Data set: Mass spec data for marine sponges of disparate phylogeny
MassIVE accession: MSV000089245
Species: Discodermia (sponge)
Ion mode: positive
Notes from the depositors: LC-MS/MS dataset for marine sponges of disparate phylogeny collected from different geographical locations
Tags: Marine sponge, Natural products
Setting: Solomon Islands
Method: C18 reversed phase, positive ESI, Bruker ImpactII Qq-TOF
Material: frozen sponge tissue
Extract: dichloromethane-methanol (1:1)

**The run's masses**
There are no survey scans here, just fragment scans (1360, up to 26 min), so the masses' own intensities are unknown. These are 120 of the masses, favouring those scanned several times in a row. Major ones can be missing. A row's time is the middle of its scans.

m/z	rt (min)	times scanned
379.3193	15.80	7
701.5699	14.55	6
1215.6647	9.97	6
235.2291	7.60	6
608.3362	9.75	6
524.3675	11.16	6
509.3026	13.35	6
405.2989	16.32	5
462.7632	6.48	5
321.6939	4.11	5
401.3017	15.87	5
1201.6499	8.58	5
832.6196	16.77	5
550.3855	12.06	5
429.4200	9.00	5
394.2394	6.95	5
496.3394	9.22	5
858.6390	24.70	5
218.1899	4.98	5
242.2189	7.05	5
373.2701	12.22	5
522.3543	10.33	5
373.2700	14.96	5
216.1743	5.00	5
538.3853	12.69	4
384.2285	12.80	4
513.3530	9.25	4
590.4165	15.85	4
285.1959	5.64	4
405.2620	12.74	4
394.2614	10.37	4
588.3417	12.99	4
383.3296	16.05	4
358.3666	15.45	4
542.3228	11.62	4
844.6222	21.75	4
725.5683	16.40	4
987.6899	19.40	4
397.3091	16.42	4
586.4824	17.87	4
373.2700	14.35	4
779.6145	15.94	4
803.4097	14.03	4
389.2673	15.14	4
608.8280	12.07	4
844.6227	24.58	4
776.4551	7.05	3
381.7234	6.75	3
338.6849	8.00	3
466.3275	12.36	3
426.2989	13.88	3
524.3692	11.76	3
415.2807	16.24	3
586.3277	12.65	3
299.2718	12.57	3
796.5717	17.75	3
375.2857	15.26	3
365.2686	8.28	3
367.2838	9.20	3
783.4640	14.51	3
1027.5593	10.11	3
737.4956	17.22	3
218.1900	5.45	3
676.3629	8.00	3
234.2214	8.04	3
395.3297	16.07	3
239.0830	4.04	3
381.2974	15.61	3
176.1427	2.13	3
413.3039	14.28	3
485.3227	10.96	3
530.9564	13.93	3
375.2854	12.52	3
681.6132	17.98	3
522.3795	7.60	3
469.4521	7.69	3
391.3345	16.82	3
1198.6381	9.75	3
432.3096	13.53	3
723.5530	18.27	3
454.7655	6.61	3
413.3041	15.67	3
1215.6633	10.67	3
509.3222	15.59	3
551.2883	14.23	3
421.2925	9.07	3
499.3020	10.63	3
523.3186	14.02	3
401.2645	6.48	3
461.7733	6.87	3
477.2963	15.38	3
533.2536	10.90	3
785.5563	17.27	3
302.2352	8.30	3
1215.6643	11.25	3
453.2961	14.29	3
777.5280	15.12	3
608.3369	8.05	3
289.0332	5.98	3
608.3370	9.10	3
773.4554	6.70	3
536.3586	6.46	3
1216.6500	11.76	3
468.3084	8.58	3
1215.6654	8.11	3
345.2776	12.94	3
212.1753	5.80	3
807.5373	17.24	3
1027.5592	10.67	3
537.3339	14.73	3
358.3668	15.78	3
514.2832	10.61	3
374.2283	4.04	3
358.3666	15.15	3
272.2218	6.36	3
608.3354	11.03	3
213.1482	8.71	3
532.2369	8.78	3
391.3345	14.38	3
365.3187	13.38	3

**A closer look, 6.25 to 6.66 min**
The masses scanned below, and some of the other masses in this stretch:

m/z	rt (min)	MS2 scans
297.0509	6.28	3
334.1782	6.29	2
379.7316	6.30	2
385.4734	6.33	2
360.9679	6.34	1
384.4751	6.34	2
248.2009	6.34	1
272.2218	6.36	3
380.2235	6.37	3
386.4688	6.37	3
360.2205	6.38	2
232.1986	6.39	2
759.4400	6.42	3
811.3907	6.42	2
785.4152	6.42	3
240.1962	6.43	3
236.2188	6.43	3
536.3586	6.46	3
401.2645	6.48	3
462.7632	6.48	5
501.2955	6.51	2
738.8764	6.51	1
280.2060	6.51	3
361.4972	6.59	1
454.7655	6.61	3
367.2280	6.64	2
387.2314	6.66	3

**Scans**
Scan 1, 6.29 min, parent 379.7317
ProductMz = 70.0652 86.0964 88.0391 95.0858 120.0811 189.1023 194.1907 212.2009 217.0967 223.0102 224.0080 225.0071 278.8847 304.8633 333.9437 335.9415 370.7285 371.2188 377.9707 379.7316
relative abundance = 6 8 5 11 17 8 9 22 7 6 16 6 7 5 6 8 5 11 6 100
By mass alone: 120.0811 C8H10N+, 95.0858 C7H11+, 88.0391 C3H6NO2+, 86.0964 C5H12N+, 70.0652 C4H8N+.

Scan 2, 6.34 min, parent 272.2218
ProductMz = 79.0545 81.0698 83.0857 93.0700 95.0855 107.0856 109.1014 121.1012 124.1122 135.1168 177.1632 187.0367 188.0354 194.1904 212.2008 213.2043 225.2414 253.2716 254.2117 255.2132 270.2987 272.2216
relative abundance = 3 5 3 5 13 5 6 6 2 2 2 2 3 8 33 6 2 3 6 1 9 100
C15H30NO3+; most likely C15H29NO3 as [M+H]+. No structure assigned.
Fragment ions: 272.2216 C15H30NO3+ precursor; 254.2117 C15H28NO2+ loss of H2O; 212.2008 C13H26NO+ loss of C2H4O2; 194.1904 C13H24N+ loss of C2H6O3; 177.1632 C13H21+; 135.1168 C10H15+; 124.1122 C8H14N+; 121.1012 C9H13+; 109.1014 C8H13+; 107.0856 C8H11+; 95.0855 C7H11+; 93.0700 C7H9+; 83.0857 C6H11+; 81.0698 C6H9+; 79.0545 C6H7+

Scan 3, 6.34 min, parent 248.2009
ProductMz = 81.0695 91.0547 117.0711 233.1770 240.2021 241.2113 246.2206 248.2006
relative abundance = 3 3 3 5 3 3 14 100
Best ion formula, uncertain: C16H26NO+.

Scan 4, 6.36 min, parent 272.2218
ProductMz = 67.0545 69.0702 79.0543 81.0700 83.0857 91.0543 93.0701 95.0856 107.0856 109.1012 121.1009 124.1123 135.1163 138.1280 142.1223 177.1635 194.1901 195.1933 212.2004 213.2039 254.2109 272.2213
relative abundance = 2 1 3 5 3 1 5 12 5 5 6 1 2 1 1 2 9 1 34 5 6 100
C15H30NO3+; most likely C15H29NO3 as [M+H]+. No structure assigned.
Fragment ions: 272.2213 C15H30NO3+ precursor; 254.2109 C15H28NO2+ loss of H2O; 212.2004 C13H26NO+ loss of C2H4O2; 194.1901 C13H24N+ loss of C2H6O3; 177.1635 C13H21+; 135.1163 C10H15+; 121.1009 C9H13+; 109.1012 C8H13+; 107.0856 C8H11+; 95.0856 C7H11+; 93.0701 C7H9+; 83.0857 C6H11+; 81.0700 C6H9+; 79.0543 C6H7+; 67.0545 C5H7+

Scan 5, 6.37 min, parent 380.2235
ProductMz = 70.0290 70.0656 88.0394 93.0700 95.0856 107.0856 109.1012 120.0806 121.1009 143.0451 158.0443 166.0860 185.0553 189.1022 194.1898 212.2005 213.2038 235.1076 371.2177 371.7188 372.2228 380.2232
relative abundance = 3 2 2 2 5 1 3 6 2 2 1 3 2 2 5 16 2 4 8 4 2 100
By mass alone: 121.1009 C9H13+, 120.0806 C8H10N+, 109.1012 C8H13+, 107.0856 C8H11+, 95.0856 C7H11+, 93.0700 C7H9+, 88.0394 C3H6NO2+, 70.0656 C4H8N+, 70.0290 C3H4NO+.

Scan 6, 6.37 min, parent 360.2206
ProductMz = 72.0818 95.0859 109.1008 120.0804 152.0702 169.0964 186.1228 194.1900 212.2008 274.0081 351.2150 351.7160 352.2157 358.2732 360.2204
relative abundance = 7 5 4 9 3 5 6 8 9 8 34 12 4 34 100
By mass alone: 120.0804 C8H10N+, 109.1008 C8H13+, 95.0859 C7H11+.

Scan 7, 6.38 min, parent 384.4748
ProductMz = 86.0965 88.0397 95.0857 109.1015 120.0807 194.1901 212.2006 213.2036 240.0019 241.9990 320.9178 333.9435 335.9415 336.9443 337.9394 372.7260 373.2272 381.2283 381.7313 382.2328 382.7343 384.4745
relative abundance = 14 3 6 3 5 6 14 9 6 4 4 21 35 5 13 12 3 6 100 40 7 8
By mass alone: 95.0857 C7H11+, 86.0965 C5H12N+.

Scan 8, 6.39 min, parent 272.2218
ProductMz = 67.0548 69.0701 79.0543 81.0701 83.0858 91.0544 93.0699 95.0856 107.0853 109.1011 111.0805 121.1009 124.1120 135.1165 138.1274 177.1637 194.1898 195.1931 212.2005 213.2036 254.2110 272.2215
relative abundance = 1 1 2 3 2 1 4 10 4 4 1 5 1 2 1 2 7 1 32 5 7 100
C15H30NO3+; most likely C15H29NO3 as [M+H]+. No structure assigned.
Fragment ions: 272.2215 C15H30NO3+ precursor; 254.2110 C15H28NO2+ loss of H2O; 212.2005 C13H26NO+ loss of C2H4O2; 194.1898 C13H24N+ loss of C2H6O3; 177.1637 C13H21+; 135.1165 C10H15+; 121.1009 C9H13+; 109.1011 C8H13+; 107.0853 C8H11+; 95.0856 C7H11+; 93.0699 C7H9+; 83.0858 C6H11+; 81.0701 C6H9+; 79.0543 C6H7+

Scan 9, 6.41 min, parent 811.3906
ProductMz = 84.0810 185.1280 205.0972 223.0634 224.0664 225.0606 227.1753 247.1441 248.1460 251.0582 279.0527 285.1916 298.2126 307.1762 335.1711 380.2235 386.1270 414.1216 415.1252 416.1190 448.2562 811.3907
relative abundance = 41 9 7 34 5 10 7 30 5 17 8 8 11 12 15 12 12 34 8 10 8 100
By mass alone: 84.0810 C5H10N+.

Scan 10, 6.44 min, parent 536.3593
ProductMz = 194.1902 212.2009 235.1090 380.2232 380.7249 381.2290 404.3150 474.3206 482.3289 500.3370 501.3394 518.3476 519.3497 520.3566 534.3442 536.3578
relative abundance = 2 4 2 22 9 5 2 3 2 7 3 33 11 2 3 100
Best ion formula, uncertain: C30H50NO7+. This scan alone may not settle the call.

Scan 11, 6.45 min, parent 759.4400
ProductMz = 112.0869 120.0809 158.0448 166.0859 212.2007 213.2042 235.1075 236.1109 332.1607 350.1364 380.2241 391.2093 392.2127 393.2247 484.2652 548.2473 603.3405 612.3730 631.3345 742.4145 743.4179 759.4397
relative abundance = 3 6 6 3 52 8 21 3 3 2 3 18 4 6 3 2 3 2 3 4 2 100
Ranked ion formulas (unconfirmed): C41H63N2O11+, score 0.10. By mass alone: 120.0809 C8H10N+.

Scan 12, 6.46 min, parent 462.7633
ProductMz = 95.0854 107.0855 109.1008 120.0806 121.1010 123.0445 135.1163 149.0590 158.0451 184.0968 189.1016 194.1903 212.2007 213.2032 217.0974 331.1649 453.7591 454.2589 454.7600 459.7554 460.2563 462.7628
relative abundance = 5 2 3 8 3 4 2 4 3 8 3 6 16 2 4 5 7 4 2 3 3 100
By mass alone: 135.1163 C10H15+, 123.0445 C7H7O2+, 121.1010 C9H13+, 120.0806 C8H10N+, 109.1008 C8H13+, 107.0855 C8H11+, 95.0854 C7H11+.

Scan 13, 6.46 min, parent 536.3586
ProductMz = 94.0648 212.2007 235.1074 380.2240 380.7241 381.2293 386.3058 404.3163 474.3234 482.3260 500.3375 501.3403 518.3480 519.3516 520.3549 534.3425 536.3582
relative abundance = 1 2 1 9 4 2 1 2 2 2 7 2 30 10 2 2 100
Best ion formula, uncertain: C30H50NO7+.
Fragment ions: 536.3582 C30H50NO7+ precursor; 518.3480 C30H48NO6+ loss of H2O; 500.3375 C30H46NO5+ loss of 2 H2O; 482.3260 C30H44NO4+ loss of 3 H2O; 404.3163 C25H42NO3+; 212.2007 C13H26NO+

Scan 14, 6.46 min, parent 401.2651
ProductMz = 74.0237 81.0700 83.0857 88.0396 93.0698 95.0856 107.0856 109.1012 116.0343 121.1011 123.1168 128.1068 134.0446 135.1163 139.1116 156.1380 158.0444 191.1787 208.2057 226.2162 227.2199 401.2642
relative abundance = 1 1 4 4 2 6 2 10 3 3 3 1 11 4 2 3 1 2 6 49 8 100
Ranked ion formulas (unconfirmed): C20H37N2O6+, score 0.12. By mass alone: 156.1380 C9H18NO+, 135.1163 C10H15+, 123.1168 C9H15+, 121.1011 C9H13+, 116.0343 C4H6NO3+, 109.1012 C8H13+, 95.0856 C7H11+, 88.0396 C3H6NO2+, 83.0857 C6H11+.

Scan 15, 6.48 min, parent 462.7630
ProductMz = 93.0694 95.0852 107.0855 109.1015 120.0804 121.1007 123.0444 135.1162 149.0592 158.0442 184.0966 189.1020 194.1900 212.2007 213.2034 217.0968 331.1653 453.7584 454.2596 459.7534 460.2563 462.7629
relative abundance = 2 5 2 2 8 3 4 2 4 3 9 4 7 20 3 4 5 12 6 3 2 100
By mass alone: 135.1162 C10H15+, 123.0444 C7H7O2+, 121.1007 C9H13+, 120.0804 C8H10N+, 109.1015 C8H13+, 107.0855 C8H11+, 95.0852 C7H11+, 93.0694 C7H9+.

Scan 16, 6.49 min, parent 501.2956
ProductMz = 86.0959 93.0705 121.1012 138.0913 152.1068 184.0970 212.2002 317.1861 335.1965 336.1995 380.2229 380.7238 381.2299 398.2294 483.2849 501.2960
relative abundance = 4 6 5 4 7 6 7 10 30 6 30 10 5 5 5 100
Best ion formula, uncertain: C28H41N2O6+.
Fragment ions: 501.2960 C28H41N2O6+ precursor; 483.2849 C28H39N2O5+ loss of H2O; 398.2294 C24H32NO4+; 381.2299 C27H29N2+; 335.1965 C18H27N2O4+; 317.1861 C18H25N2O3+; 212.2002 C13H26NO+; 184.0970 C9H14NO3+; 152.1068 C9H14NO+; 138.0913 C8H12NO+; 121.1012 C9H13+; 93.0705 C7H9+; 86.0959 C5H12N+

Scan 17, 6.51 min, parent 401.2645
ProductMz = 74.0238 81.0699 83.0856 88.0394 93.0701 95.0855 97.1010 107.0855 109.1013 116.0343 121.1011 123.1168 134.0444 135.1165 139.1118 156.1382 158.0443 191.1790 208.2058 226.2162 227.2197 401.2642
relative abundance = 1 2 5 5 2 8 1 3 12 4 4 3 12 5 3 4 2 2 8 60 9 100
Ranked ion formulas (unconfirmed): C20H37N2O6+, score 0.35. By mass alone: 156.1382 C9H18NO+, 135.1165 C10H15+, 121.1011 C9H13+, 116.0343 C4H6NO3+, 109.1013 C8H13+, 95.0855 C7H11+, 88.0394 C3H6NO2+, 83.0856 C6H11+.

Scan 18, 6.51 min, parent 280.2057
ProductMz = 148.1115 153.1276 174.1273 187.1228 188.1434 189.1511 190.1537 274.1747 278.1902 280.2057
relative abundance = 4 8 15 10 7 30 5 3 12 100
C20H26N+; most likely C20H25N as [M+H]+. No structure assigned.
Fragment ions: 280.2057 C20H26N+ precursor; 189.1511 C13H19N+•; 188.1434 C13H18N+ loss of C7H8; 174.1273 C12H16N+; 148.1115 C10H14N+

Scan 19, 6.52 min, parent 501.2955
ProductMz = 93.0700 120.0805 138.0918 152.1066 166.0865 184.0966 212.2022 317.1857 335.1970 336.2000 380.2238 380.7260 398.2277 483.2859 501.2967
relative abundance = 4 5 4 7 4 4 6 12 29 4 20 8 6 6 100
Best ion formula, uncertain: C28H41N2O6+.
Fragment ions: 501.2967 C28H41N2O6+ precursor; 483.2859 C28H39N2O5+ loss of H2O; 380.2238 C27H28N2+•; 317.1857 C18H25N2O3+; 184.0966 C9H14NO3+; 166.0865 C9H12NO2+; 152.1066 C9H14NO+; 138.0918 C8H12NO+; 120.0805 C8H10N+; 93.0700 C7H9+

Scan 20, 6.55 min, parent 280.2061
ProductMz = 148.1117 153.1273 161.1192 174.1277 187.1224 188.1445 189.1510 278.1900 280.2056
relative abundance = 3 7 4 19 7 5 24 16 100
C20H26N+; most likely C20H25N as [M+H]+. No structure assigned.
Fragment ions: 280.2056 C20H26N+ precursor; 189.1510 C13H19N+•; 174.1277 C12H16N+; 161.1192 C11H15N+•; 148.1117 C10H14N+

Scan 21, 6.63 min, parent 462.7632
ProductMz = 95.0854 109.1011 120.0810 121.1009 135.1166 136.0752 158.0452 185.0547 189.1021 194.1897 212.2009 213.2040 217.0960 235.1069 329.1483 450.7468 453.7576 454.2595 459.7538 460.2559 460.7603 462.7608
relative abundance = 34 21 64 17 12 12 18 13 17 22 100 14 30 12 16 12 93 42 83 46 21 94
By mass alone: 135.1166 C10H15+, 121.1009 C9H13+, 120.0810 C8H10N+, 109.1011 C8H13+, 95.0854 C7H11+.

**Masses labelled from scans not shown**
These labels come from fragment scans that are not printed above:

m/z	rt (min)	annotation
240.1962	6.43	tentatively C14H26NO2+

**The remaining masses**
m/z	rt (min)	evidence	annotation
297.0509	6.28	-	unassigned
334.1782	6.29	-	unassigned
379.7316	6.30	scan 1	unassigned
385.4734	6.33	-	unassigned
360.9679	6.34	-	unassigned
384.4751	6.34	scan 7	unassigned
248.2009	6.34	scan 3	tentatively C16H26NO+
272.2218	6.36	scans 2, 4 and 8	probably C15H29NO3 [M+H]+
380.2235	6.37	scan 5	unassigned
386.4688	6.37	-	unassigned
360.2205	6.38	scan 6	unassigned
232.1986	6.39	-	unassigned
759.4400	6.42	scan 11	unassigned
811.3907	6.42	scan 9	unassigned
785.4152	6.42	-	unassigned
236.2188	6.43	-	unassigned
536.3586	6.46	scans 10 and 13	tentatively C30H50NO7+
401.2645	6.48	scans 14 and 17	unassigned
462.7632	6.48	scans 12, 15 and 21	unassigned
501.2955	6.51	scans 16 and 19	tentatively C28H41N2O6+
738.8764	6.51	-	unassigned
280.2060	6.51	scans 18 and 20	probably C20H25N [M+H]+
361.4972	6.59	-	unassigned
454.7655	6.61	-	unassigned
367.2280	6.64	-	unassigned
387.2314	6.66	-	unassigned